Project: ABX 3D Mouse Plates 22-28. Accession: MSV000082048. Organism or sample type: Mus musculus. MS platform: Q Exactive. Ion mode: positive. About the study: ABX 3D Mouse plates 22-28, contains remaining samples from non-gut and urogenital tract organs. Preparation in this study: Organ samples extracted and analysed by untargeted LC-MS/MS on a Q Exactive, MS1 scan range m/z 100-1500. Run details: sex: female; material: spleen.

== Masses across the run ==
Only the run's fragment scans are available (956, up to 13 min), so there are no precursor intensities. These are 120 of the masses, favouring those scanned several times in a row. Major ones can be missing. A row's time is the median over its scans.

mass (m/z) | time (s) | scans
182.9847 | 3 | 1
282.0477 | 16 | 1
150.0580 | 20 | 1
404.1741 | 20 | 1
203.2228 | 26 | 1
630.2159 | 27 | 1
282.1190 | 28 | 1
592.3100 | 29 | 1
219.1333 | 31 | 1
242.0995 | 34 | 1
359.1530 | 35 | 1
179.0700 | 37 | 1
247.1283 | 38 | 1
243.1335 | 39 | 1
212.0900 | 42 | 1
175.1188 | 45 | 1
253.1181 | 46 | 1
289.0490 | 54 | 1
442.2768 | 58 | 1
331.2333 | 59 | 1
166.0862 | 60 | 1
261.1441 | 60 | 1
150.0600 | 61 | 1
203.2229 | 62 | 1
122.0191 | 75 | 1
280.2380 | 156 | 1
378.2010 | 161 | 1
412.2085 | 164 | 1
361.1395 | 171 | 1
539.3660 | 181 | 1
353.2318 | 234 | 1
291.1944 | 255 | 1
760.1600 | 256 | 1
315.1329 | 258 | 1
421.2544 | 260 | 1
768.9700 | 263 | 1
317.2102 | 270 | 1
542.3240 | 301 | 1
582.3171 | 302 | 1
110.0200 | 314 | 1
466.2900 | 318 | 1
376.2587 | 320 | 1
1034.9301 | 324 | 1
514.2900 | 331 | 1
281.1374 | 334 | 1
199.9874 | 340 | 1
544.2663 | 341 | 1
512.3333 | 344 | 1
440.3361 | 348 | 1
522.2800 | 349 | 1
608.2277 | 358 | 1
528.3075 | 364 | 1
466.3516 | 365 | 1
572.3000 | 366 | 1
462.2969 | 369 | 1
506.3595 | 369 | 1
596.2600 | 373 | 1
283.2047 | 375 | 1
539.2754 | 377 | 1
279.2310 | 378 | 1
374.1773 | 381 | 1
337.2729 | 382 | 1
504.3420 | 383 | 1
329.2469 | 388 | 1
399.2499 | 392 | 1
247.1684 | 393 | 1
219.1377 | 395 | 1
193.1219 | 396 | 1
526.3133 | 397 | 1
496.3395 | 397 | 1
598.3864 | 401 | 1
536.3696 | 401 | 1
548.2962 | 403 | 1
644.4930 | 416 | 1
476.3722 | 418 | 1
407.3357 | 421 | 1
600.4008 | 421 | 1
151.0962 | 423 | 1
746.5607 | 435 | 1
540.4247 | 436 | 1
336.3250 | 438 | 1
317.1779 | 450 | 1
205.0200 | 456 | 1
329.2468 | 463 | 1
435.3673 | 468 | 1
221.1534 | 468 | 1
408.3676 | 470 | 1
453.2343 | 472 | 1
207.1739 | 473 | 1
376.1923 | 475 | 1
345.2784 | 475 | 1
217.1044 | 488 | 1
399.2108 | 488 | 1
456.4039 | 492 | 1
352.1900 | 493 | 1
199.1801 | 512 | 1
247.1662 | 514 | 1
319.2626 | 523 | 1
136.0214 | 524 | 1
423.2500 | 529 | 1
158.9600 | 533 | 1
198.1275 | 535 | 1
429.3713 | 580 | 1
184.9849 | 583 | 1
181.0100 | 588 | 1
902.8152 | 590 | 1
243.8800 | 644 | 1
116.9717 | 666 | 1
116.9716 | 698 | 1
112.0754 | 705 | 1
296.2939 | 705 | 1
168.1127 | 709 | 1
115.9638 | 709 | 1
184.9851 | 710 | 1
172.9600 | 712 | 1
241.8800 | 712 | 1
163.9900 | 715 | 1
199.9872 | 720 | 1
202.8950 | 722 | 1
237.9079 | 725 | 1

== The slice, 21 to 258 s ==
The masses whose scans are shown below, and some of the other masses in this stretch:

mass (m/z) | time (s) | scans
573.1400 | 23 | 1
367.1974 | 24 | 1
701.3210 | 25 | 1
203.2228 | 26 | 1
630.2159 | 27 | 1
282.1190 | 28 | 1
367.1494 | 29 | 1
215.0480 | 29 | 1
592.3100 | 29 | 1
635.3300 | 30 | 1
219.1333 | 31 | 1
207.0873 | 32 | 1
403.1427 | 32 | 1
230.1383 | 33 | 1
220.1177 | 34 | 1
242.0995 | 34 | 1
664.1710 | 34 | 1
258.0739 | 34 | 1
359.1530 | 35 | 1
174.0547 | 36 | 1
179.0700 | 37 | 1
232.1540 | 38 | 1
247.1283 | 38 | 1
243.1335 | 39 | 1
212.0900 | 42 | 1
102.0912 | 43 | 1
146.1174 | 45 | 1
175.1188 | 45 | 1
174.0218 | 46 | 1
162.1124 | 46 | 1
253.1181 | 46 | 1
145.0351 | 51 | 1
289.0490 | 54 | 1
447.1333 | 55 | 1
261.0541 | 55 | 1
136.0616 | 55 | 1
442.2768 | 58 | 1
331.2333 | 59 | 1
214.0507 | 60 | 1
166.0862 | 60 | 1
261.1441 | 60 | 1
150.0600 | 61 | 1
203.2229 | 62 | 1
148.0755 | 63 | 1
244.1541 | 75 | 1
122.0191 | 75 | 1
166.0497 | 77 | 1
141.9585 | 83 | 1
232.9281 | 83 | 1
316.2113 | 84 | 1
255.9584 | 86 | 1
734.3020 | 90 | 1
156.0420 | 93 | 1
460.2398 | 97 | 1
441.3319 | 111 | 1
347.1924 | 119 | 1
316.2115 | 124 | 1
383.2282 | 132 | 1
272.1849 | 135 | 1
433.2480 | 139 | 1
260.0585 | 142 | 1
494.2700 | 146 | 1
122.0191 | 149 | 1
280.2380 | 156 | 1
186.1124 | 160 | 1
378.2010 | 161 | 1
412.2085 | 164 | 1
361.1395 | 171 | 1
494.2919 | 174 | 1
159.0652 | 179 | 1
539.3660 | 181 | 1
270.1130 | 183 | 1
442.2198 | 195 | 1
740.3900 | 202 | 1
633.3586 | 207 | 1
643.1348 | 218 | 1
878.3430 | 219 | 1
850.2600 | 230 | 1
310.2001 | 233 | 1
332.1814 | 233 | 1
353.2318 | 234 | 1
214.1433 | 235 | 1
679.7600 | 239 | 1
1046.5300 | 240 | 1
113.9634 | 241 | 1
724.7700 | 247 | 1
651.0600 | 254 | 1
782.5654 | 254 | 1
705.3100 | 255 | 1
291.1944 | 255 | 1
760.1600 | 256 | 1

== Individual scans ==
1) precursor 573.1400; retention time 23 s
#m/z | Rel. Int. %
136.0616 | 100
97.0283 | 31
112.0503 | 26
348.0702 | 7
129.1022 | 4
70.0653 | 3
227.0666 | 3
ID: Low-mass fragments fit 136.0616 C5H6N5+, 112.0503 C4H6N3O+, 97.0283 C5H5O2+. Possible markers: 136.0616 (protonated adenine). No formula scored well. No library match.

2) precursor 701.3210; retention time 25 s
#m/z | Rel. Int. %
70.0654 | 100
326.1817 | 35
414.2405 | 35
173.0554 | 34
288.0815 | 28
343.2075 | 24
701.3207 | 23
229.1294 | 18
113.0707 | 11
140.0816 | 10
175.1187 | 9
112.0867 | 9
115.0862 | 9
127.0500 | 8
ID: Low-mass fragments fit 173.0554 C6H9N2O4+, 140.0816 C6H10N3O+, 127.0500 C5H7N2O2+, 115.0862 C5H11N2O+, 113.0707 C5H9N2O+, 112.0867 C5H10N3+, 70.0654 C4H8N+. Possible markers: 70.0654 (proline immonium). No formula scored well. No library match.

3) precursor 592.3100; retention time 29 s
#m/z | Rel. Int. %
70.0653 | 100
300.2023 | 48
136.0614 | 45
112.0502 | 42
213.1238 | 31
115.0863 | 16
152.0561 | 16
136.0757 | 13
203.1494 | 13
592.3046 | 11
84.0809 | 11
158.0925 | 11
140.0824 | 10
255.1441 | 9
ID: Low-mass fragments fit 136.0757 C8H10NO+, 136.0614 C5H6N5+, 115.0863 C5H11N2O+, 112.0502 C4H6N3O+, 84.0809 C5H10N+, 70.0653 C4H8N+. Possible markers: 136.0614 (protonated adenine), 70.0653 (proline immonium). No formula scored well. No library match.

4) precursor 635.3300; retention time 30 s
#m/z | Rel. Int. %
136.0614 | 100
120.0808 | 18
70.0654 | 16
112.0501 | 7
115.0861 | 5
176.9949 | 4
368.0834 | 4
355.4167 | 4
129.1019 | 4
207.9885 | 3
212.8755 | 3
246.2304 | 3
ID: Low-mass fragments fit 136.0614 C5H6N5+, 120.0808 C8H10N+, 112.0501 C4H6N3O+, 70.0654 C4H8N+. Possible markers: 136.0614 (protonated adenine), 120.0808 (phenylalanine immonium), 70.0654 (proline immonium). No formula scored well. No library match.

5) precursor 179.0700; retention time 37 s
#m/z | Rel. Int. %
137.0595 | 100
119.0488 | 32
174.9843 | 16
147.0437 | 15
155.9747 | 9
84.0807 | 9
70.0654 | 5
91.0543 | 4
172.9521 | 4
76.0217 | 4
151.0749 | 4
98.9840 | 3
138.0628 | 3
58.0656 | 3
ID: Composition C10H11O3+; not identified further. A better scan would help confirm this. Confidence 0.98.
Assigned peaks: 91.0543: C7H7+ (C3H4O3 lost); 119.0488: C8H7O+ (C2H4O2 lost); 137.0595: C8H9O2+ (C2H2O lost); 147.0437: C9H7O2+ (CH4O lost); 151.0749: C9H11O2+ (CO lost)

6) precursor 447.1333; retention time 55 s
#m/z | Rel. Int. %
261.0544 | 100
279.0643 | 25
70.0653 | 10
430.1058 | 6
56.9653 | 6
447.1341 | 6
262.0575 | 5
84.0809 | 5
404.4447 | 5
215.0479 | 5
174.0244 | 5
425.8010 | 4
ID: Low-mass fragments fit 84.0809 C5H10N+, 70.0653 C4H8N+. Candidate ion formulas, none certain: C20H23N4O6S+, score 0.31. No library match.

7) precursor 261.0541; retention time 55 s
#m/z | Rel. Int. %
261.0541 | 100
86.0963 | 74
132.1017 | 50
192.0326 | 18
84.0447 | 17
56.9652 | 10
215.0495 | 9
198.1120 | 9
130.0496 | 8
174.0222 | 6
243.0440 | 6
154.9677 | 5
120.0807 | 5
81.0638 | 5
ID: Mass differences fit CH2O2 to 215.0495. Low-mass fragments fit 130.0496 C5H8NO3+, 120.0807 C8H10N+, 86.0963 C5H12N+, 84.0447 C4H6NO+. Possible markers: 86.0963 (leucine or isoleucine immonium), 84.0447 (glutamate or glutamine fragment). No formula scored well. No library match.

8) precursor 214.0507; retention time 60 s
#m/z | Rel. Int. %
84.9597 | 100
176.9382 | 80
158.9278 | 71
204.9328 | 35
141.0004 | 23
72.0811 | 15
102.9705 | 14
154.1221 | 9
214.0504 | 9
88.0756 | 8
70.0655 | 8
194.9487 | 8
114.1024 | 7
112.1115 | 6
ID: No formula scored well. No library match.

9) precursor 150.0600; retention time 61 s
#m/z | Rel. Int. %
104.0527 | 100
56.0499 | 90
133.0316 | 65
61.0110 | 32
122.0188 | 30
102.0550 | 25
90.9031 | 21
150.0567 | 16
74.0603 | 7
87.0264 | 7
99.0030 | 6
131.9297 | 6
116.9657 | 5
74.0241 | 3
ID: Likely formula C5H11NO2S ([M+H]+, ion C5H12NO2S+). Confidence 0.84. Class: Carboxylic acids and derivatives.
Ranked candidates for C5H11NO2S [M+H]+: Methionine, CSCCC(N)C(=O)O (15%); not listed (85%)
Assigned peaks: 56.0499: C3H6N+ (C2H6O2S lost); 61.0110: C2H5S+ (C3H7NO2 lost); 74.0603: C3H8NO+ (C2H4OS lost); 87.0264: C4H7S+ (CH5NO2 lost); 102.0550: C4H8NO2+ (CH4S lost); 104.0527: C4H10NS+ (CH2O2 lost); 133.0316: C5H9O2S+ (NH3 lost); 150.0567: C5H12NO2S+ precursor

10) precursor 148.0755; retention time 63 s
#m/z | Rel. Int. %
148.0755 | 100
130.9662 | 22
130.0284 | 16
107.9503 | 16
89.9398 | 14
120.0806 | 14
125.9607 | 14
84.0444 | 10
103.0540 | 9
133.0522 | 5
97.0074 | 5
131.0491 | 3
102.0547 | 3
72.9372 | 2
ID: Likely formula C9H9NO ([M+H]+, ion C9H10NO+).

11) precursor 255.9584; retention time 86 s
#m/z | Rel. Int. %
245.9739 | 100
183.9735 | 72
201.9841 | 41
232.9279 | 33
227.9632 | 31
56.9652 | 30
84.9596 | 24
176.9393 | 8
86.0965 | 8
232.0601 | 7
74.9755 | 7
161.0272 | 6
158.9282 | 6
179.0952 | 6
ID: Likely inorganic or metal-containing ion. Confidence 0.80.

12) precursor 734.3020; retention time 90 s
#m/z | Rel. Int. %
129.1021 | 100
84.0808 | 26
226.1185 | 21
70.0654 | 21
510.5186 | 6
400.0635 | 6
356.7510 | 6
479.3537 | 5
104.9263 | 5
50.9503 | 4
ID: Likely formula C29H47N7O13S ([M+H]+, ion C29H48N7O13S+). Confidence 0.90. Class: Polypeptides.
Ranked candidates for C29H47N7O13S [M+H]+: CSCCC(NC(=O)C(CC(=O)O)NC(=O)C1CCCN1C(=O)C(CCC(=O)O)NC(=O)C(CCCCN)NC(=O)C(N)CC(=O)O)C(=O)O (in silico) (10%); CSCCC(NC(=O)C(CC(=O)O)NC(=O)C1CCCN1C(=O)C(CCC(=O)O)NC(=O)C(CC(=O)O)NC(=O)C(N)CCCCN)C(=O)O (in silico) (4%); not listed (86%)
Assigned peaks: 70.0654: C4H8N+; 84.0808: C5H10N+; 129.1021: C6H13N2O+; 226.1185: C10H16N3O3+

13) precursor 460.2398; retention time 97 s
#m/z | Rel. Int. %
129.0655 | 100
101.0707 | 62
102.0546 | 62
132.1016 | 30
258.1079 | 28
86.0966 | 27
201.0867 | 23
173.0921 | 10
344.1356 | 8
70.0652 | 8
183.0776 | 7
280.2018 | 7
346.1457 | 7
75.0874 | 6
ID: Likely formula C19H33N5O8 ([M+H]+, ion C19H34N5O8+). Confidence 0.95. Class: Carboxylic acids and derivatives.
Assigned peaks: 70.0652: C4H8N+; 86.0966: C5H12N+; 101.0707: C4H9N2O+; 102.0546: C4H8NO2+; 129.0655: C5H9N2O2+; 132.1016: C6H14NO2+; 173.0921: C7H13N2O3+; 201.0867: C8H13N2O4+; 258.1079: C10H16N3O5+; 280.2018: C15H26N3O2+; 344.1356: C16H18N5O4+

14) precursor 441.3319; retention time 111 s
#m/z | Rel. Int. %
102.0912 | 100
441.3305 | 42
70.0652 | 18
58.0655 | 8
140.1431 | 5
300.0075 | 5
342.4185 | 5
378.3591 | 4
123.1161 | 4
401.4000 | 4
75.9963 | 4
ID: Likely formula C24H44N2O5 ([M+H]+, ion C24H45N2O5+). Confidence 0.90.
Assigned peaks: 58.0655: C3H8N+; 70.0652: C4H8N+; 102.0912: C5H12NO+; 123.1161: C9H15+; 140.1431: C9H18N+; 441.3305: C24H45N2O5+ precursor

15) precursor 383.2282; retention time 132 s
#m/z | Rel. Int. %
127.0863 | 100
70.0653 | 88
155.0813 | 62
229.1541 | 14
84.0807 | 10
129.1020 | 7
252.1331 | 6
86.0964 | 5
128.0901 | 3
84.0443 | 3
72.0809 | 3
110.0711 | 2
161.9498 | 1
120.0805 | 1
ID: Likely formula C18H30N4O5 ([M+H]+, ion C18H31N4O5+). Confidence 0.99. Class: Polypeptides.
Ranked candidates for C18H30N4O5 [M+H]+: CC(C)CC(NC(=O)C1CCCN1C(=O)C1CCCN1C(=O)CN)C(=O)O (in silico) (10%); CCC(C)C(NC(=O)C1CCCN1C(=O)C1CCCN1C(=O)CN)C(=O)O (in silico) (6%); not listed (84%)
Assigned peaks: 70.0653: C4H8N+; 84.0807: C5H10N+; 86.0964: C5H12N+; 127.0863: C6H11N2O+; 129.1020: C6H13N2O+; 155.0813: C7H11N2O2+; 229.1541: C11H21N2O3+; 252.1331: C12H18N3O3+

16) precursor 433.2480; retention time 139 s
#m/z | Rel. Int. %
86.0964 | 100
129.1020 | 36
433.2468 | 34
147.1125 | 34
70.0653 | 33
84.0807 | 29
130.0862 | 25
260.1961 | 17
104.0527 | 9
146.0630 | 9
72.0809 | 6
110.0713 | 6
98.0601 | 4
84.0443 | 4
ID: Likely formula C19H36N4O5S ([M+H]+, ion C19H37N4O5S+). Confidence 0.92. Class: Polypeptides.
Assigned peaks: 70.0653: C4H8N+; 72.0809: C4H10N+; 84.0807: C5H10N+; 86.0964: C5H12N+; 104.0527: C4H10NS+; 110.0713: C5H8N3+; 129.1020: C6H13N2O+; 130.0862: C6H12NO2+; 146.0630: C6H12NOS+; 147.1125: C6H15N2O2+; 260.1961: C12H26N3O3+; 433.2468: C19H37N4O5S+ precursor

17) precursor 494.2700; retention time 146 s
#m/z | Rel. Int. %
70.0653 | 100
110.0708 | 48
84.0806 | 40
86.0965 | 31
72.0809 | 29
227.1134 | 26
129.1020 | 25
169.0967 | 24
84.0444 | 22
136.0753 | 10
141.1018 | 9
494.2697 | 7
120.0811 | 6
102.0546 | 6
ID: Likely formula C22H35N7O6 ([M+H]+, ion C22H36N7O6+). Confidence 0.94. Class: Polypeptides.
Assigned peaks: 70.0653: C4H8N+; 72.0809: C4H10N+; 84.0444: C4H6NO+; 84.0806: C5H10N+; 86.0965: C5H12N+; 102.0546: C4H8NO2+; 110.0708: C5H8N3+; 120.0811: C8H10N+; 129.1020: C6H13N2O+; 136.0753: C8H10NO+; 141.1018: C7H13N2O+; 169.0967: C8H13N2O2+; 227.1134: C9H15N4O3+; 494.2697: C22H36N7O6+ precursor

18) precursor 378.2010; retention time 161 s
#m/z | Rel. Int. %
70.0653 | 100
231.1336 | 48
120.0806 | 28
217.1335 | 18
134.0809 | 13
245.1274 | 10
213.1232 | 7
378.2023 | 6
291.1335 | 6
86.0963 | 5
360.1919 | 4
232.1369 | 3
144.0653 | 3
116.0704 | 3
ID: Likely formula C19H27N3O5 ([M+H]+, ion C19H28N3O5+). Confidence 0.99.
Assigned peaks: 70.0653: C4H8N+; 86.0963: C5H12N+; 120.0806: C8H10N+; 134.0809: C5H12NO3+; 213.1232: C10H17N2O3+; 217.1335: C13H17N2O+; 231.1336: C10H19N2O4+; 245.1274: C14H17N2O2+; 291.1335: C15H19N2O4+ (C4H9NO lost); 378.2023: C19H28N3O5+ precursor

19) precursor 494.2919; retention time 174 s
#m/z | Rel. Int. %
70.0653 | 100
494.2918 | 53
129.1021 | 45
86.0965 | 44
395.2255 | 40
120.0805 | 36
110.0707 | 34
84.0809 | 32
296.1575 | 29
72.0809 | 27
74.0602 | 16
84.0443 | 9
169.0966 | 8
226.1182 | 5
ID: Low-mass fragments fit 129.1021 C6H13N2O+, 120.0805 C8H10N+, 110.0707 C5H8N3+, 86.0965 C5H12N+, 84.0809 C5H10N+, 84.0443 C4H6NO+, 74.0602 C3H8NO+, 72.0809 C4H10N+, 70.0653 C4H8N+. Possible markers: 120.0805 (phenylalanine immonium), 110.0707 (histidine immonium), 84.0809 (lysine or pipecolate immonium). No formula scored well. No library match.

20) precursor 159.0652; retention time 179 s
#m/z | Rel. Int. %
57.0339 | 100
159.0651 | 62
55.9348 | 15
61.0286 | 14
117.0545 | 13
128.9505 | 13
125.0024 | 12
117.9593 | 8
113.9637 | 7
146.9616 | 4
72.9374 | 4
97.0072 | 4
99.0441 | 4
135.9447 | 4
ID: Composition C7H11O4+; not identified further. Confidence 1.00.
Assigned peaks: 57.0339: C3H5O+; 61.0286: C2H5O2+ (C5H6O2 lost); 99.0441: C5H7O2+ (C2H4O2 lost); 117.0545: C5H9O3+ (C2H2O lost); 159.0651: C7H11O4+ precursor

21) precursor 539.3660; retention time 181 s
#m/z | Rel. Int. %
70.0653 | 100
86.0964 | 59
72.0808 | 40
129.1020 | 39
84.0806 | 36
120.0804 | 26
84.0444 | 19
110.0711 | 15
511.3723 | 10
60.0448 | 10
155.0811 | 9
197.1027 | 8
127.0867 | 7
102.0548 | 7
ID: Low-mass fragments fit 155.0811 C7H11N2O2+, 129.1020 C6H13N2O+, 127.0867 C6H11N2O+, 120.0804 C8H10N+, 110.0711 C5H8N3+, 102.0548 C4H8NO2+, 86.0964 C5H12N+, 84.0806 C5H10N+, 84.0444 C4H6NO+, 72.0808 C4H10N+, 70.0653 C4H8N+, 60.0448 C2H6NO+. Possible markers: 120.0804 (phenylalanine immonium), 110.0711 (histidine immonium), 86.0964 (leucine or isoleucine immonium). No formula scored well. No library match.

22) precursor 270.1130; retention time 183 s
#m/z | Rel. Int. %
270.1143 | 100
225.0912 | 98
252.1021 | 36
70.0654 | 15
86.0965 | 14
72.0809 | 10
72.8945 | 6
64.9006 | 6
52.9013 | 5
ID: Likely formula C11H21NO3S ([M+Na]+, ion C11H21NNaO3S+). Another ion of the same compound would help confirm this. Confidence 0.93.
Assigned peaks: 70.0654: C4H8N+; 72.0809: C4H10N+; 86.0965: C5H12N+; 225.0912: C10H18NaO2S+ (CH3NO lost); 252.1021: C11H19NNaO2S+ (H2O lost); 270.1143: C11H21NNaO3S+ precursor

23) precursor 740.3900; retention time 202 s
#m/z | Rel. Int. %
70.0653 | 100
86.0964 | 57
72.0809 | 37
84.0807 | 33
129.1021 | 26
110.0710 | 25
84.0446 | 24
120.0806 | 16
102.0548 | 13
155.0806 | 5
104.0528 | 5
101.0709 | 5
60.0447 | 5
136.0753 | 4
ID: Low-mass fragments fit 129.1021 C6H13N2O+, 120.0806 C8H10N+, 110.0710 C5H8N3+, 102.0548 C4H8NO2+, 101.0709 C4H9N2O+, 86.0964 C5H12N+, 84.0807 C5H10N+, 84.0446 C4H6NO+, 72.0809 C4H10N+, 70.0653 C4H8N+, 60.0447 C2H6NO+. Possible markers: 120.0806 (phenylalanine immonium), 110.0710 (histidine immonium), 86.0964 (leucine or isoleucine immonium). No formula scored well. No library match.

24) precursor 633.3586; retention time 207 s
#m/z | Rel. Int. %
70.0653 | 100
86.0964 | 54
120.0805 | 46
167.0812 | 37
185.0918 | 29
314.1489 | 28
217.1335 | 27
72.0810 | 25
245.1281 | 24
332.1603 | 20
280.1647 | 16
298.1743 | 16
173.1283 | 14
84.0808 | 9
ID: Likely formula C31H48N6O8 ([M+H]+, ion C31H49N6O8+). Confidence 0.92. Class: Polypeptides.
Ranked candidates for C31H48N6O8 [M+H]+: CC(C)CC(NC(=O)C(CO)NC(=O)C1CCCN1C(=O)C(N)Cc1ccccc1)C(=O)NC(C(=O)NC(C)C(=O)O)C(C)C (in silico) (10%); not listed (90%)
Assigned peaks: 70.0653: C4H8N+; 72.0810: C4H10N+; 84.0808: C5H10N+; 86.0964: C5H12N+; 120.0805: C8H10N+; 167.0812: C8H11N2O2+; 173.1283: C8H17N2O2+; 185.0918: C8H13N2O3+; 217.1335: C13H17N2O+; 245.1281: C14H17N2O2+; 280.1647: C14H22N3O3+; 314.1489: C17H20N3O3+; 332.1603: C17H22N3O4+

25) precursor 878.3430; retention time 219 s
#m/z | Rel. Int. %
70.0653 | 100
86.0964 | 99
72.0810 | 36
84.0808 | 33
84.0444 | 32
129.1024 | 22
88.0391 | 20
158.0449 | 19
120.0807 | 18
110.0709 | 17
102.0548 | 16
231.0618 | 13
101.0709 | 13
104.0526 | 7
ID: Low-mass fragments fit 129.1024 C6H13N2O+, 120.0807 C8H10N+, 110.0709 C5H8N3+, 102.0548 C4H8NO2+, 101.0709 C4H9N2O+, 88.0391 C3H6NO2+, 86.0964 C5H12N+, 84.0808 C5H10N+, 84.0444 C4H6NO+, 72.0810 C4H10N+, 70.0653 C4H8N+. Possible markers: 120.0807 (phenylalanine immonium), 110.0709 (histidine immonium), 86.0964 (leucine or isoleucine immonium). No formula scored well. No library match.

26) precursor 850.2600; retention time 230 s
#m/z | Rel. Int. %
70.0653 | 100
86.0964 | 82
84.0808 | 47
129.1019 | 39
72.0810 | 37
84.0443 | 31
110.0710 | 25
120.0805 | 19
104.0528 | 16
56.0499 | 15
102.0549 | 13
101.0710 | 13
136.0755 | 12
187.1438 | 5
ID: Low-mass fragments fit 136.0755 C8H10NO+, 129.1019 C6H13N2O+, 120.0805 C8H10N+, 110.0710 C5H8N3+, 102.0549 C4H8NO2+, 101.0710 C4H9N2O+, 86.0964 C5H12N+, 84.0808 C5H10N+, 84.0443 C4H6NO+, 72.0810 C4H10N+, 70.0653 C4H8N+, 56.0499 C3H6N+. Possible markers: 120.0805 (phenylalanine immonium), 110.0710 (histidine immonium), 86.0964 (leucine or isoleucine immonium). No formula scored well. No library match.

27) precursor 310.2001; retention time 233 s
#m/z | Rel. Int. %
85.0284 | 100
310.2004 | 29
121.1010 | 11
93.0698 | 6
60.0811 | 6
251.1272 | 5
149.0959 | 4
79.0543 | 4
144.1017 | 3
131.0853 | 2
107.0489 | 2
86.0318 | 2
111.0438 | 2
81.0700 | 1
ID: Fragments are those of a acylcarnitine. Mass fits CAR 10:3, C17H27NO4, as [M+H]+. Double-bond position and branching are not determined.
Assigned peaks: 60.0811: C3H10N+; 85.0284: C4H5O2+; 93.0698: C7H9+; 121.1010: C9H13+; 149.0959: C10H13O+; 251.1272: C14H19O4+ (C3H9N lost); 310.2004: C17H28NO4+ precursor

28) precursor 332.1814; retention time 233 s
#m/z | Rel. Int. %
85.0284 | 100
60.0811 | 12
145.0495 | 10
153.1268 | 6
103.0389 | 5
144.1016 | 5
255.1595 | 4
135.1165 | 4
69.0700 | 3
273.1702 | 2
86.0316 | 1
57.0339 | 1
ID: Elutes with scan 27, and the two masses fit one molecule, C17H27NO4, as [M+H]+ there and [M+Na]+ here. Tentatively the lipid CAR 10:3 (C17H27NO4, [M+Na]+). Another ion of the same compound would help confirm this. Confidence 0.56.
Assigned peaks: 60.0811: C3H10N+; 85.0284: C4H5O2+; 103.0389: C4H7O3+; 144.1016: C7H14NO2+; 145.0495: C6H9O4+; 153.1268: C10H17O+; 255.1595: C14H23O4+ (C3H4NNa lost)

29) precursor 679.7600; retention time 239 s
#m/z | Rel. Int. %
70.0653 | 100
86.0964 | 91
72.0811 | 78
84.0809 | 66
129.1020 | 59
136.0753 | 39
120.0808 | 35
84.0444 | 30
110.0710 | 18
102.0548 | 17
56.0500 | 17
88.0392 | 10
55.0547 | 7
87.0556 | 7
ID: Low-mass fragments fit 136.0753 C8H10NO+, 129.1020 C6H13N2O+, 120.0808 C8H10N+, 110.0710 C5H8N3+, 102.0548 C4H8NO2+, 88.0392 C3H6NO2+, 87.0556 C3H7N2O+, 86.0964 C5H12N+, 84.0809 C5H10N+, 84.0444 C4H6NO+, 72.0811 C4H10N+, 70.0653 C4H8N+, 56.0500 C3H6N+, 55.0547 C4H7+. Possible markers: 136.0753 (tyrosine immonium), 120.0808 (phenylalanine immonium), 110.0710 (histidine immonium). No formula scored well. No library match.

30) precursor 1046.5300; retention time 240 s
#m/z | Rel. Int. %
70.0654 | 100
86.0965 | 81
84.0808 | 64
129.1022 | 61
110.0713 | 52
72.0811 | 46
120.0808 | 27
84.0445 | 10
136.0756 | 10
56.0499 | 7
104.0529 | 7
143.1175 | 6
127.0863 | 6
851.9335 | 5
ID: Low-mass fragments fit 143.1175 C7H15N2O+, 136.0756 C8H10NO+, 129.1022 C6H13N2O+, 127.0863 C6H11N2O+, 120.0808 C8H10N+, 110.0713 C5H8N3+, 86.0965 C5H12N+, 84.0808 C5H10N+, 84.0445 C4H6NO+, 72.0811 C4H10N+, 70.0654 C4H8N+, 56.0499 C3H6N+. Possible markers: 120.0808 (phenylalanine immonium), 110.0713 (histidine immonium), 86.0965 (leucine or isoleucine immonium). No formula scored well. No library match.

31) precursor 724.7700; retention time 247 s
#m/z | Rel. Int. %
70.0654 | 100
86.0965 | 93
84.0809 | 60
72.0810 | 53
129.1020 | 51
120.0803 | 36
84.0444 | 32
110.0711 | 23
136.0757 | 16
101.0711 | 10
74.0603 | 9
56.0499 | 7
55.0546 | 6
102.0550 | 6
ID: Low-mass fragments fit 136.0757 C8H10NO+, 129.1020 C6H13N2O+, 120.0803 C8H10N+, 110.0711 C5H8N3+, 102.0550 C4H8NO2+, 101.0711 C4H9N2O+, 86.0965 C5H12N+, 84.0809 C5H10N+, 84.0444 C4H6NO+, 74.0603 C3H8NO+, 72.0810 C4H10N+, 70.0654 C4H8N+, 56.0499 C3H6N+, 55.0546 C4H7+. Possible markers: 136.0757 (tyrosine immonium), 120.0803 (phenylalanine immonium), 110.0711 (histidine immonium). Candidate ion formulas, none certain: C51H98N+, score 0.49. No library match.

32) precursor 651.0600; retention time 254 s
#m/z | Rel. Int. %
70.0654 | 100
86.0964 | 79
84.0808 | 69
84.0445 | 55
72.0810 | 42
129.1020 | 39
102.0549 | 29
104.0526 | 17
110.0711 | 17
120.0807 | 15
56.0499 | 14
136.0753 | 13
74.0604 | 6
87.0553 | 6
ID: Low-mass fragments fit 129.1020 C6H13N2O+, 120.0807 C8H10N+, 110.0711 C5H8N3+, 102.0549 C4H8NO2+, 87.0553 C3H7N2O+, 86.0964 C5H12N+, 84.0808 C5H10N+, 84.0445 C4H6NO+, 74.0604 C3H8NO+, 72.0810 C4H10N+, 70.0654 C4H8N+, 56.0499 C3H6N+. Possible markers: 120.0807 (phenylalanine immonium), 110.0711 (histidine immonium), 86.0964 (leucine or isoleucine immonium). No formula scored well. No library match.

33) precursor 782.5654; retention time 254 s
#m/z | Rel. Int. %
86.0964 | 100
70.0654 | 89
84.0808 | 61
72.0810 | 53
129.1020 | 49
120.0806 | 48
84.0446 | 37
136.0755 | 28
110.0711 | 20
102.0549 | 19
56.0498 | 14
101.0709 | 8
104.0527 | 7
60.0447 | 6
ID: Low-mass fragments fit 136.0755 C8H10NO+, 129.1020 C6H13N2O+, 120.0806 C8H10N+, 110.0711 C5H8N3+, 102.0549 C4H8NO2+, 101.0709 C4H9N2O+, 86.0964 C5H12N+, 84.0808 C5H10N+, 84.0446 C4H6NO+, 72.0810 C4H10N+, 70.0654 C4H8N+, 60.0447 C2H6NO+, 56.0498 C3H6N+. Possible markers: 136.0755 (tyrosine immonium), 120.0806 (phenylalanine immonium), 110.0711 (histidine immonium). No formula scored well. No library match.

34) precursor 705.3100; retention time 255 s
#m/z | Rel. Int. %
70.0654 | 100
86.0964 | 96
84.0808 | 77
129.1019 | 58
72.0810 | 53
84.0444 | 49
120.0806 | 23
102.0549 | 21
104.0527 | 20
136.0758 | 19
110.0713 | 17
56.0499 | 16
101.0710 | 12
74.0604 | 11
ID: Low-mass fragments fit 136.0758 C8H10NO+, 129.1019 C6H13N2O+, 120.0806 C8H10N+, 110.0713 C5H8N3+, 102.0549 C4H8NO2+, 101.0710 C4H9N2O+, 86.0964 C5H12N+, 84.0808 C5H10N+, 84.0444 C4H6NO+, 74.0604 C3H8NO+, 72.0810 C4H10N+, 70.0654 C4H8N+, 56.0499 C3H6N+. Possible markers: 136.0758 (tyrosine immonium), 120.0806 (phenylalanine immonium), 110.0713 (histidine immonium). Candidate ion formulas, none certain: C38H49N4O5S2+, score 0.12. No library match.

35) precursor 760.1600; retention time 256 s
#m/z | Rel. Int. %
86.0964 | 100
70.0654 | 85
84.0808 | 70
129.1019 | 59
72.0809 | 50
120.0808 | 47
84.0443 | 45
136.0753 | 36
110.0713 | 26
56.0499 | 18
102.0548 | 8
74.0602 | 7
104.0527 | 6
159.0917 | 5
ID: Low-mass fragments fit 159.0917 C10H11N2+, 136.0753 C8H10NO+, 129.1019 C6H13N2O+, 120.0808 C8H10N+, 110.0713 C5H8N3+, 102.0548 C4H8NO2+, 86.0964 C5H12N+, 84.0808 C5H10N+, 84.0443 C4H6NO+, 74.0602 C3H8NO+, 72.0809 C4H10N+, 70.0654 C4H8N+, 56.0499 C3H6N+. Possible markers: 136.0753 (tyrosine immonium), 120.0808 (phenylalanine immonium), 110.0713 (histidine immonium). No formula scored well. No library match.

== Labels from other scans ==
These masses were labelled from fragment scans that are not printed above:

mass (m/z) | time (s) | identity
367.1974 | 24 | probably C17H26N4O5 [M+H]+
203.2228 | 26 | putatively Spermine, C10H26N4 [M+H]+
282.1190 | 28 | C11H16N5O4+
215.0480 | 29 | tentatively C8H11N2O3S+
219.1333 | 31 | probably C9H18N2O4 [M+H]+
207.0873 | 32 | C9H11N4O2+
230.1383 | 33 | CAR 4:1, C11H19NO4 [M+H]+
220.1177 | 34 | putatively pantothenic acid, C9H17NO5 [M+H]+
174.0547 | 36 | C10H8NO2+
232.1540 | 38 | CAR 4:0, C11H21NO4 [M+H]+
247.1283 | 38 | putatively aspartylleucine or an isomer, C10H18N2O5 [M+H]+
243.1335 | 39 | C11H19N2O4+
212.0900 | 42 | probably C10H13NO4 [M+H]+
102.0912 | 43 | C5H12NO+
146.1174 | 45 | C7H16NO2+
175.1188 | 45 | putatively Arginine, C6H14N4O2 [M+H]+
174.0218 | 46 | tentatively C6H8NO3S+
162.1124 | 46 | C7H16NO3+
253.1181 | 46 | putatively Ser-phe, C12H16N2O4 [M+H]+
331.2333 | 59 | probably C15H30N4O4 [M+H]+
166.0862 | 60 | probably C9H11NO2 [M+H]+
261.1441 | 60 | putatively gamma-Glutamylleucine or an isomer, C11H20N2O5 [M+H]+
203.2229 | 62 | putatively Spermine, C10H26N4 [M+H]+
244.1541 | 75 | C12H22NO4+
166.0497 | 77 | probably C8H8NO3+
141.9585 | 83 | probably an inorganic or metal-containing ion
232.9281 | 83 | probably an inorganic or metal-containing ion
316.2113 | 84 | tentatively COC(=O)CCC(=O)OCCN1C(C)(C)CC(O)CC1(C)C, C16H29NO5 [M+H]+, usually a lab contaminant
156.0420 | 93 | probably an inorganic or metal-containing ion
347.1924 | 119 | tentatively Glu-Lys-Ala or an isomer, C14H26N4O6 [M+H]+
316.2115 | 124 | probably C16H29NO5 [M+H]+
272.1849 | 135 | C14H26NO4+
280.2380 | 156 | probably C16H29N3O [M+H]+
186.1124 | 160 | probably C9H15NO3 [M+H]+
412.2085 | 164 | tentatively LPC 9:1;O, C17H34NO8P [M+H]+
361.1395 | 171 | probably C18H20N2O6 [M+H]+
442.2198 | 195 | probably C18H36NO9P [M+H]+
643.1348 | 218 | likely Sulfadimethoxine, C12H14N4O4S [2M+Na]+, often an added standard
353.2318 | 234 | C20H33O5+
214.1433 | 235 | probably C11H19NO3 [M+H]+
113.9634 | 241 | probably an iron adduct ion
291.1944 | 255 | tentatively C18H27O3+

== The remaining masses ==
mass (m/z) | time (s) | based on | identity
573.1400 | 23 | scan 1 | unassigned
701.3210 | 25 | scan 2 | unassigned
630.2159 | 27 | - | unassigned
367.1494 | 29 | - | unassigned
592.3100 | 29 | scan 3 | unassigned
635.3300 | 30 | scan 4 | unassigned
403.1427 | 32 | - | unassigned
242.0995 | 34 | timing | probably [M+Na]+ of the molecule that gives 220.1177 (putatively pantothenic acid)
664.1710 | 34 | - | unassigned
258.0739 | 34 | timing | probably [M+K]+ of the molecule that gives 220.1177 (putatively pantothenic acid)
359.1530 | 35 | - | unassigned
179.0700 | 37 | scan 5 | probably C10H11O3+
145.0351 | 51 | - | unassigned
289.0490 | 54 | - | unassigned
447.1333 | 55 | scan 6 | unassigned
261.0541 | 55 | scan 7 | unassigned
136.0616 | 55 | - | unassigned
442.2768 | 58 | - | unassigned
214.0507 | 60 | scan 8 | unassigned
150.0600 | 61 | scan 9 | probably C5H11NO2S [M+H]+
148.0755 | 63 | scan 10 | probably C9H9NO [M+H]+
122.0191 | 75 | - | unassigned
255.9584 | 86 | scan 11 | probably an inorganic or metal-containing ion
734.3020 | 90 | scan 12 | probably C29H47N7O13S [M+H]+
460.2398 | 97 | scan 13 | probably C19H33N5O8 [M+H]+
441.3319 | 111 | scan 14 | probably C24H44N2O5 [M+H]+
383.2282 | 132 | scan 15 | probably C18H30N4O5 [M+H]+
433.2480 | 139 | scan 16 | probably C19H36N4O5S [M+H]+
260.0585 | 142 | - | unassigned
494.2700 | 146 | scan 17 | probably C22H35N7O6 [M+H]+
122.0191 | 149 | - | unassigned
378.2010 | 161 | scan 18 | probably C19H27N3O5 [M+H]+
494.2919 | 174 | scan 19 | unassigned
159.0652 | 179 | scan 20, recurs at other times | C7H11O4+ (perhaps background, or a peak's tail)
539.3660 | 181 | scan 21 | unassigned
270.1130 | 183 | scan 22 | probably C11H21NO3S [M+Na]+
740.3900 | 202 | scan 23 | unassigned
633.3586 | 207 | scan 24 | probably C31H48N6O8 [M+H]+
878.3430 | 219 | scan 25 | unassigned
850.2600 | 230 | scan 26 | unassigned
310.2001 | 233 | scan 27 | CAR 10:3, C17H27NO4 [M+H]+
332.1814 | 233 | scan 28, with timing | probably [M+Na]+ of the molecule that gives 310.2001 (CAR 10:3)
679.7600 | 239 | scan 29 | unassigned
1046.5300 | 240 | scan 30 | unassigned
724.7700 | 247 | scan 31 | unassigned
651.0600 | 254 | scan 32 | unassigned
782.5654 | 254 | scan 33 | unassigned
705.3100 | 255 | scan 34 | unassigned
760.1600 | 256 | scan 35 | unassigned

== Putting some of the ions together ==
- At 34 s, 3 masses probably come from one molecule, putatively pantothenic acid (C9H17NO5): 220.1177 [M+H]+, 242.0995 [M+Na]+ and 258.0739 [M+K]+.
- At 233 s, 2 masses probably come from one molecule, CAR 10:3 (C17H27NO4): 310.2001 [M+H]+ and 332.1814 [M+Na]+.